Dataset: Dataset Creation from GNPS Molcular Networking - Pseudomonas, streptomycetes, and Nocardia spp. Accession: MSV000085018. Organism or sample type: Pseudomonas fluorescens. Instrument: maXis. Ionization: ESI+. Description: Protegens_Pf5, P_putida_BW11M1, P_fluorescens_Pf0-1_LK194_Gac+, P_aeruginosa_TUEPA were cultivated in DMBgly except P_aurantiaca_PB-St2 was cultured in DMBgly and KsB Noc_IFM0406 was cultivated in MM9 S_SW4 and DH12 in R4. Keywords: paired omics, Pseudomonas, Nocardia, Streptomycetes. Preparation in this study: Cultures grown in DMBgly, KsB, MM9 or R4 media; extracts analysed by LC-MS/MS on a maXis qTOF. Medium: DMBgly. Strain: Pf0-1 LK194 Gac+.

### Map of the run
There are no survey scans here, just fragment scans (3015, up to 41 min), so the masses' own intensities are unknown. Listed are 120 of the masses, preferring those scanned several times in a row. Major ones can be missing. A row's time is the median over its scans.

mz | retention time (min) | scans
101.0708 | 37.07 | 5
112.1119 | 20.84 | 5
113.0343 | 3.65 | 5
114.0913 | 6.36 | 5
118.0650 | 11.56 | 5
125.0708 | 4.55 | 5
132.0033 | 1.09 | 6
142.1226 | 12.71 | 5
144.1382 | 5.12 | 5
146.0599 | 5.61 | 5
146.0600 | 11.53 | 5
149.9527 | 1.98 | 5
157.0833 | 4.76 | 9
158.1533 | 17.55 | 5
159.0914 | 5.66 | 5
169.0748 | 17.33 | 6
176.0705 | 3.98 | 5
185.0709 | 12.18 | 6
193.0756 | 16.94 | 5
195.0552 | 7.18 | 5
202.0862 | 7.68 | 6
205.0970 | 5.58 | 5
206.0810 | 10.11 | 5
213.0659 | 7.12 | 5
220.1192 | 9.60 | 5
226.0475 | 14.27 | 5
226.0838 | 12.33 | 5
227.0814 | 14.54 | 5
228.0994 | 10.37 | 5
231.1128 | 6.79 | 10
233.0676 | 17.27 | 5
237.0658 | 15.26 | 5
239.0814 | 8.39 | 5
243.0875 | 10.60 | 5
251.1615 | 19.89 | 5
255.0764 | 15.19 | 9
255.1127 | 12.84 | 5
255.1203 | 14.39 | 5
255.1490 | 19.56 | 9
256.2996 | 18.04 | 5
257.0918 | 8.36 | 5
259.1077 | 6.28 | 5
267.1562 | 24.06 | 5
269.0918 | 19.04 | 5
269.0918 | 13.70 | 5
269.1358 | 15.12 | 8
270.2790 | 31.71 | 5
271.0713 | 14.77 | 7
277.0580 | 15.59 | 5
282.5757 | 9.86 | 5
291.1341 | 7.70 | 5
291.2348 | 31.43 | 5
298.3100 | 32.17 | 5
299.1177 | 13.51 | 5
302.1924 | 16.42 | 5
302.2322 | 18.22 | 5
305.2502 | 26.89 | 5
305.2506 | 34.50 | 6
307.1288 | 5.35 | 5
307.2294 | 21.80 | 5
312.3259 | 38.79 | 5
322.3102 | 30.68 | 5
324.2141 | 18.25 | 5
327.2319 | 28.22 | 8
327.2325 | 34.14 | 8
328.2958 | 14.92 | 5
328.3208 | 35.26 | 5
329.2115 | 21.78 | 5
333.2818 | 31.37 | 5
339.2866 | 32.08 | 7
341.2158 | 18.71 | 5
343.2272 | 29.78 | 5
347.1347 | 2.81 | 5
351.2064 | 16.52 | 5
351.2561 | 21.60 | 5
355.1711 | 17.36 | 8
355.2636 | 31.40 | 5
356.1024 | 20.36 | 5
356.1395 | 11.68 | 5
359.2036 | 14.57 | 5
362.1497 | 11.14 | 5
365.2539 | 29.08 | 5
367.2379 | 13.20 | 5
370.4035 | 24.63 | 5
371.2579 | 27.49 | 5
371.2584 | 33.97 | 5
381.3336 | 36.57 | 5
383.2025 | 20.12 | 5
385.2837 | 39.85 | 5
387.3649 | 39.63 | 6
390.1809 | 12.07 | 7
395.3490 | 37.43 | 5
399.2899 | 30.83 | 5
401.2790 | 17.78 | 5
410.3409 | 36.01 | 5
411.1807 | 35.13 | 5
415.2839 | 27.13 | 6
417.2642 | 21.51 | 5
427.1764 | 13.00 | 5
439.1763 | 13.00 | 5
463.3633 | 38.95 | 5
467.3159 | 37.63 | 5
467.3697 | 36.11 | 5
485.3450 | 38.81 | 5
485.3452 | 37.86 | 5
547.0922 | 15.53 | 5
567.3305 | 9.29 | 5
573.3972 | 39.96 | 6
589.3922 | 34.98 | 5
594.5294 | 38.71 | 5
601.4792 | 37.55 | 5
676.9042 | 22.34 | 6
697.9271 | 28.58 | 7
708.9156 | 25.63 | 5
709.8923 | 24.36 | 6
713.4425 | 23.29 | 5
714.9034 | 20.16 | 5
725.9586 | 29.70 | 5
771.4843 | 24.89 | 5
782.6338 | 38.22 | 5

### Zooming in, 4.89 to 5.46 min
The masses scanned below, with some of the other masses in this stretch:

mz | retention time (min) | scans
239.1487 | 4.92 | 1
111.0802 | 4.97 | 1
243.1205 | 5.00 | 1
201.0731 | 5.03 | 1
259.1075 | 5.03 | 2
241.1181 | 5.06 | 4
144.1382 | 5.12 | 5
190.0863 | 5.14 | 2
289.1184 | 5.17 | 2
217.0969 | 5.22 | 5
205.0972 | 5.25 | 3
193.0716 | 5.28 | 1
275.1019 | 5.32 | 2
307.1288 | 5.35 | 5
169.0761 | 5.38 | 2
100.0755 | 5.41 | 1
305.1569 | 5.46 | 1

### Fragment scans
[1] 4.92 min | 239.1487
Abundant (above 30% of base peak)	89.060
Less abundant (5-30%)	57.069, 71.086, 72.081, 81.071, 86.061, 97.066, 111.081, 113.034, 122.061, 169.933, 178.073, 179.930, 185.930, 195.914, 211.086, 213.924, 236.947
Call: Best ion formula, uncertain: C10H23O6+.
Chance of each structure for C10H22O6 [M+H]+: pentaethylene glycol, OCCOCCOCCOCCOCCO (0.43) | 1,2,5,6-tetramethoxyhexane-3,4-diol, COCC(OC)C(O)C(O)C(COC)OC (0.04) | other (0.53)
Assigned peaks: m/z 111.081 C7H11O+ | m/z 97.066 C6H9O+ | m/z 89.060 C4H9O2+ | m/z 81.071 C6H9+ | m/z 71.086 C5H11+ | m/z 57.069 C4H9+

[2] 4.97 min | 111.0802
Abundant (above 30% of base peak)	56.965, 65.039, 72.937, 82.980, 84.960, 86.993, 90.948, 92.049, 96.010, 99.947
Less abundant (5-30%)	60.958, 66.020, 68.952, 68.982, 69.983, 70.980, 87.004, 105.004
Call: Best ion formula, uncertain: C7H11O+. Much of the strong signal is not assigned to this ion.

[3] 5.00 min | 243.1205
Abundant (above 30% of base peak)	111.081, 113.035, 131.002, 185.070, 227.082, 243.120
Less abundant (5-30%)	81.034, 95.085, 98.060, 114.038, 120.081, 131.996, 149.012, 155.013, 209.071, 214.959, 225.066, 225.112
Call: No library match. No confident formula. Neutral losses: H2O to 225.112. Low-mass fragments fit 120.081 C8H10N+, 98.060 C5H8NO+. Often a marker: 120.081 (phenylalanine immonium); isomers are possible.

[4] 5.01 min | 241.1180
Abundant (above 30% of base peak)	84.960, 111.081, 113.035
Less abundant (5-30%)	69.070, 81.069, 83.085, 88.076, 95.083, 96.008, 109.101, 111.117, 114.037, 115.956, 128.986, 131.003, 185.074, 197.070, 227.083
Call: Best ion formula, uncertain: C11H17N2O4+.
Assigned peaks: m/z 113.035 C4H5N2O2+ | m/z 111.117 C8H15+ | m/z 111.081 C7H11O+ | m/z 109.101 C8H13+ | m/z 96.008 C4H2NO2+ | m/z 88.076 C4H10NO+ | m/z 83.085 C6H11+ | m/z 81.069 C6H9+ | m/z 69.070 C5H9+

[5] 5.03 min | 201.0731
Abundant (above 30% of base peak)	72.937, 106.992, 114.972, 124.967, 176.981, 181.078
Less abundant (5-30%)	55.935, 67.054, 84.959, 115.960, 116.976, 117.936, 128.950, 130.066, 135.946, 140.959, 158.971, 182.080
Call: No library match. No confident formula.

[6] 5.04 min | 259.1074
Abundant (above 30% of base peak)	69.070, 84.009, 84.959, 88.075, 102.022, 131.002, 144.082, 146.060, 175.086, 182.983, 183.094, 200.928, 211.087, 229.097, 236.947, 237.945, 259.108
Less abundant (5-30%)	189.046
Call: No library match. No confident formula. Neutral losses: CH2O to 229.097. Low-mass fragments fit 88.075 C4H10NO+, 69.070 C5H9+.

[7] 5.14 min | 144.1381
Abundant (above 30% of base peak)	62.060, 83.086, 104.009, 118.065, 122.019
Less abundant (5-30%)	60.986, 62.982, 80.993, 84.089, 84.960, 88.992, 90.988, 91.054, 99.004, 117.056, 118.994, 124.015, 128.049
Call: Ion C8H18NO+, likely [M+H]+ of C8H17NO; structure open. Much of the strong signal is not assigned to this ion.

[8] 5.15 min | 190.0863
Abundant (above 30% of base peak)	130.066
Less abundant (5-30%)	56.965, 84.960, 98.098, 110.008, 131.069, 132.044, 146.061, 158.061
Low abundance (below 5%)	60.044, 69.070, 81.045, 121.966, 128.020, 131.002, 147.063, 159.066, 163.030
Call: Ion C11H12NO2+, likely [M+H]+ of C11H11NO2; structure open.
Assigned peaks: m/z 158.061 C10H8NO+ | m/z 146.061 C9H8NO+ | m/z 132.044 C8H6NO+ | m/z 130.066 C9H8N+

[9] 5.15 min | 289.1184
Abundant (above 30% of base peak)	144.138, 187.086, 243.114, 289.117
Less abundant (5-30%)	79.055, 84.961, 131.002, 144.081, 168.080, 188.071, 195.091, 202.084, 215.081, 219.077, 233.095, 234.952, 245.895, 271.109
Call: Best ion formula, uncertain: C15H17N2O4+.

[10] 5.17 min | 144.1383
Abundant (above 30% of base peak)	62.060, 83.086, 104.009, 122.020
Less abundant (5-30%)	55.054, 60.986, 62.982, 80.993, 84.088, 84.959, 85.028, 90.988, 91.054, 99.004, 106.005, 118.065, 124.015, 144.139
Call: Ion C8H18NO+, likely [M+H]+ of C8H17NO; structure open. Much of the strong signal is not assigned to this ion.

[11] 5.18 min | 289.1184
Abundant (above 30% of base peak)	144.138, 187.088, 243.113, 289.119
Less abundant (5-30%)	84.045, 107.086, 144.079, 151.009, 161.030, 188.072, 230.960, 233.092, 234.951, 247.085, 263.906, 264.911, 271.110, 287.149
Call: Ion C15H17N2O4+, likely [M+H]+ of C15H16N2O4; structure open.

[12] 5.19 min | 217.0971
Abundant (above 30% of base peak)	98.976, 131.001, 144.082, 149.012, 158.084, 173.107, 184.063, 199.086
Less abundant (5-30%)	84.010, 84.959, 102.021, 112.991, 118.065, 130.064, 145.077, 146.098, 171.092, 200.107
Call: Ion C12H13N2O2+, likely [M+H]+ of C12H12N2O2; structure open.
Assigned peaks: m/z 199.086 C12H11N2O+ | m/z 184.063 C11H8N2O+• | m/z 173.107 C11H13N2+ | m/z 171.092 C11H11N2+ | m/z 158.084 C10H10N2+• | m/z 145.077 C9H9N2+ | m/z 144.082 C10H10N+ | m/z 118.065 C8H8N+

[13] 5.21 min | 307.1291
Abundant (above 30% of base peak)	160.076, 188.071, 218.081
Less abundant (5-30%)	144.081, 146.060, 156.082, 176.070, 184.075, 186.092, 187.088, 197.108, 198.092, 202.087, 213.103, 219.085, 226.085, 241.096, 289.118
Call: Ion C15H19N2O5+, likely [M+H]+ of C15H18N2O5; structure open.
Assigned peaks: m/z 289.118 C15H17N2O4+ | m/z 226.085 C11H14O5+• | m/z 218.081 C12H12NO3+ | m/z 213.103 C13H13N2O+ | m/z 202.087 C12H12NO2+ | m/z 198.092 C13H12NO+ | m/z 197.108 C13H13N2+ | m/z 188.071 C11H10NO2+ | m/z 186.092 C12H12NO+ | m/z 184.075 C12H10NO+ | m/z 176.070 C10H10NO2+ | m/z 160.076 C10H10NO+ | m/z 146.060 C9H8NO+ | m/z 144.081 C10H10N+

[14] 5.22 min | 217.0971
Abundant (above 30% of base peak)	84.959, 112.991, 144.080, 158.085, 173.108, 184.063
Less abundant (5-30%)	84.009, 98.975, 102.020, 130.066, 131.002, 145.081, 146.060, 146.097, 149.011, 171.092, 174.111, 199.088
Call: Ion C12H13N2O2+, likely [M+H]+ of C12H12N2O2; structure open.
Assigned peaks: m/z 199.088 C12H11N2O+ | m/z 184.063 C11H8N2O+• | m/z 173.108 C11H13N2+ | m/z 171.092 C11H11N2+ | m/z 158.085 C10H10N2+• | m/z 146.097 C10H12N+ | m/z 146.060 C9H8NO+ | m/z 144.080 C10H10N+ | m/z 130.066 C9H8N+ | m/z 84.009 C3H2NO2+

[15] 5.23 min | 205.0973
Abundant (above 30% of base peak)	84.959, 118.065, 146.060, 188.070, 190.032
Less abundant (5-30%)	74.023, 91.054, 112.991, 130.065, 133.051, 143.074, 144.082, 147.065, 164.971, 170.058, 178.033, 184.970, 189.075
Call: Ion C11H13N2O2+, likely [M+H]+ of C11H12N2O2; structure open.

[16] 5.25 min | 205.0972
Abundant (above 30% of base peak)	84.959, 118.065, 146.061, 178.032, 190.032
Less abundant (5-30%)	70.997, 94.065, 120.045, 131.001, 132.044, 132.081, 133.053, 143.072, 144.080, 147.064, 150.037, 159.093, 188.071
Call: [M+H]+ of C11H12N2O2; best candidate, uncertain: Tryptophan, NC(Cc1c[nH]c2ccccc12)C(=O)O.

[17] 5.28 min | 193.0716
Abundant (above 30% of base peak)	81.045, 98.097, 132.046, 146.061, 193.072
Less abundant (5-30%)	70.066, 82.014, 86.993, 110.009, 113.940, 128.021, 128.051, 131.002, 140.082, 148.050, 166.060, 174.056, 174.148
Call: Best ion formula, uncertain: C8H9N4O2+. This spectrum alone may not be enough to confirm it. Much of the strong signal is not assigned to this ion.

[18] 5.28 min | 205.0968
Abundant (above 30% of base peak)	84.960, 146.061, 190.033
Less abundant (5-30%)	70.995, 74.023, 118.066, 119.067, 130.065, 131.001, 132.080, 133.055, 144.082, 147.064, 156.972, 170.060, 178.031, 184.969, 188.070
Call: Ion C11H13N2O2+, likely [M+H]+ of C11H12N2O2; structure open.
Chance of each structure for C11H12N2O2 [M+H]+: Tryptophan, NC(Cc1c[nH]c2ccccc12)C(=O)O (0.34) | other (0.66)
Assigned peaks: m/z 188.070 C11H10NO2+ | m/z 170.060 C11H8NO+ | m/z 146.061 C9H8NO+ | m/z 144.082 C10H10N+ | m/z 132.080 C9H10N+ | m/z 130.065 C9H8N+ | m/z 118.066 C8H8N+ | m/z 74.023 C2H4NO2+

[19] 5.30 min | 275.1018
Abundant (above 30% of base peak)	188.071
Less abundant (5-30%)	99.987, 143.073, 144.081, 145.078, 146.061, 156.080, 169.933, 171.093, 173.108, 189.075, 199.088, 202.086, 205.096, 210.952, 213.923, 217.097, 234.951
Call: Best ion formula, uncertain: C14H15N2O4+.
Assigned peaks: m/z 217.097 C12H13N2O2+ | m/z 202.086 C12H12NO2+ | m/z 199.088 C12H11N2O+ | m/z 188.071 C11H10NO2+ | m/z 173.108 C11H13N2+ | m/z 156.080 C11H10N+ | m/z 146.061 C9H8NO+ | m/z 144.081 C10H10N+

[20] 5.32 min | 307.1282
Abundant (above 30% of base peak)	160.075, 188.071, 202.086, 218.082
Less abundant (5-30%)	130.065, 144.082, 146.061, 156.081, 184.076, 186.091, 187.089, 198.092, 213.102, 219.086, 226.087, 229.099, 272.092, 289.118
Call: Ion C15H19N2O5+, likely [M+H]+ of C15H18N2O5; structure open.
Assigned peaks: m/z 289.118 C15H17N2O4+ | m/z 272.092 C15H14NO4+ | m/z 229.099 C13H13N2O2+ | m/z 226.087 C14H12NO2+ | m/z 218.082 C12H12NO3+ | m/z 213.102 C13H13N2O+ | m/z 202.086 C12H12NO2+ | m/z 198.092 C13H12NO+ | m/z 188.071 C11H10NO2+ | m/z 186.091 C12H12NO+ | m/z 184.076 C12H10NO+ | m/z 160.075 C10H10NO+ | m/z 156.081 C11H10N+ | m/z 146.061 C9H8NO+ | m/z 144.082 C10H10N+ | m/z 130.065 C9H8N+

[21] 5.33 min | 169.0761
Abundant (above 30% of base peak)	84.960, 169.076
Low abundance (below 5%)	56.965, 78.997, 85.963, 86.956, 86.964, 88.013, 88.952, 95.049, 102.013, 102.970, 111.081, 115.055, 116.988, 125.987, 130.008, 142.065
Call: Reads as calcium adduct ion (CaC5H13N4+).

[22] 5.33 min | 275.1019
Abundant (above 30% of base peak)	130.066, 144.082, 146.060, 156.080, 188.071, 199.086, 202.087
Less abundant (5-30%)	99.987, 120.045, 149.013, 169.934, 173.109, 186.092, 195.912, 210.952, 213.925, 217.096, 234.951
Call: Ion C14H15N2O4+, likely [M+H]+ of C14H14N2O4; structure open.
Assigned peaks: m/z 202.087 C12H12NO2+ | m/z 199.086 C12H11N2O+ | m/z 188.071 C11H10NO2+ | m/z 186.092 C12H12NO+ | m/z 156.080 C11H10N+ | m/z 146.060 C9H8NO+ | m/z 144.082 C10H10N+ | m/z 130.066 C9H8N+ | m/z 120.045 C7H6NO+

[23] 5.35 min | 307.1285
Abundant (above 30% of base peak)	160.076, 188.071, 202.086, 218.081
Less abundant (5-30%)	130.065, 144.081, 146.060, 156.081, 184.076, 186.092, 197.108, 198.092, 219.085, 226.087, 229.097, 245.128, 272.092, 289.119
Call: Ion C15H19N2O5+, likely [M+H]+ of C15H18N2O5; structure open.
Assigned peaks: m/z 289.119 C15H17N2O4+ | m/z 272.092 C15H14NO4+ | m/z 245.128 C14H17N2O2+ | m/z 229.097 C13H13N2O2+ | m/z 226.087 C14H12NO2+ | m/z 218.081 C12H12NO3+ | m/z 202.086 C12H12NO2+ | m/z 198.092 C13H12NO+ | m/z 197.108 C13H13N2+ | m/z 188.071 C11H10NO2+ | m/z 186.092 C12H12NO+ | m/z 184.076 C12H10NO+ | m/z 160.076 C10H10NO+ | m/z 156.081 C11H10N+ | m/z 146.060 C9H8NO+ | m/z 144.081 C10H10N+ | m/z 130.065 C9H8N+

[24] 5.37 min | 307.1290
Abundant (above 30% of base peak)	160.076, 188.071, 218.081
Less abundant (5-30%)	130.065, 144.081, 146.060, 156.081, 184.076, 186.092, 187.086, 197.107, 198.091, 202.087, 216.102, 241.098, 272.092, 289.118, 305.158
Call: Ion C15H19N2O5+, likely [M+H]+ of C15H18N2O5; structure open.
Assigned peaks: m/z 289.118 C15H17N2O4+ | m/z 272.092 C15H14NO4+ | m/z 241.098 C14H13N2O2+ | m/z 218.081 C12H12NO3+ | m/z 216.102 C13H14NO2+ | m/z 202.087 C12H12NO2+ | m/z 198.091 C13H12NO+ | m/z 197.107 C13H13N2+ | m/z 188.071 C11H10NO2+ | m/z 186.092 C12H12NO+ | m/z 184.076 C12H10NO+ | m/z 160.076 C10H10NO+ | m/z 156.081 C11H10N+ | m/z 146.060 C9H8NO+ | m/z 144.081 C10H10N+ | m/z 130.065 C9H8N+

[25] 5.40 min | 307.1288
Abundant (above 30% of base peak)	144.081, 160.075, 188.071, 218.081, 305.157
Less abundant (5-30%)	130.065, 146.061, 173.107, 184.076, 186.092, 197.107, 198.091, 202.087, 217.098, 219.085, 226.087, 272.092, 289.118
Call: Ion C15H19N2O5+, likely [M+H]+ of C15H18N2O5; structure open.
Assigned peaks: m/z 289.118 C15H17N2O4+ | m/z 272.092 C15H14NO4+ | m/z 226.087 C14H12NO2+ | m/z 218.081 C12H12NO3+ | m/z 217.098 C12H13N2O2+ | m/z 202.087 C12H12NO2+ | m/z 198.091 C13H12NO+ | m/z 197.107 C13H13N2+ | m/z 188.071 C11H10NO2+ | m/z 186.092 C12H12NO+ | m/z 184.076 C12H10NO+ | m/z 173.107 C11H13N2+ | m/z 160.075 C10H10NO+ | m/z 146.061 C9H8NO+ | m/z 144.081 C10H10N+ | m/z 130.065 C9H8N+

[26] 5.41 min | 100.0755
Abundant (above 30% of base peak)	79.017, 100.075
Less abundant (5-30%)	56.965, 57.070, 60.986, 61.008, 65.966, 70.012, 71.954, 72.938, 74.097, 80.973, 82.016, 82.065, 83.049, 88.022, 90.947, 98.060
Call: Ion C5H10NO+, likely [M+H]+ of C5H9NO; structure open. Much of the strong signal is not assigned to this ion.

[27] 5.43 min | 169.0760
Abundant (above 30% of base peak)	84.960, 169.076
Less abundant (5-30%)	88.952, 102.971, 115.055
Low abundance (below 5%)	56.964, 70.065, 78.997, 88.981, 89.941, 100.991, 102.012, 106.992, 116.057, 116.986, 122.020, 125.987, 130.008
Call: Reads as calcium adduct ion (CaC5H13N4+).

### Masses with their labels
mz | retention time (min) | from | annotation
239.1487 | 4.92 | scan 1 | tentatively C10H23O6+
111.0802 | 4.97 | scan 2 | tentatively C7H11O+ (the spectrum may be mixed)
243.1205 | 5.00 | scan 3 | unassigned
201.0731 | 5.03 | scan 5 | unassigned
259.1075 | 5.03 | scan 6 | unassigned
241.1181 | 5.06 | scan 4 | tentatively C11H17N2O4+
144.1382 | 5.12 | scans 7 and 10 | probably C8H17NO [M+H]+ (the spectrum may be mixed)
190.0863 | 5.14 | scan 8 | probably C11H11NO2 [M+H]+
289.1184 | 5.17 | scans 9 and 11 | probably C15H16N2O4 [M+H]+
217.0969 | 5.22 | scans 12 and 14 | probably C12H12N2O2 [M+H]+
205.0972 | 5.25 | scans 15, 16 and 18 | tentatively Tryptophan, C11H12N2O2 [M+H]+
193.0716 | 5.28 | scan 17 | tentatively C8H9N4O2+ (the spectrum may be mixed)
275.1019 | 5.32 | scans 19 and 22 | probably C14H14N2O4 [M+H]+
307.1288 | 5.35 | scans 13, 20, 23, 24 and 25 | probably C15H18N2O5 [M+H]+
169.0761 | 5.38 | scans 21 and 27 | probably a calcium adduct ion
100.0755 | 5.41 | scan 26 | probably C5H9NO [M+H]+ (the spectrum may be mixed)
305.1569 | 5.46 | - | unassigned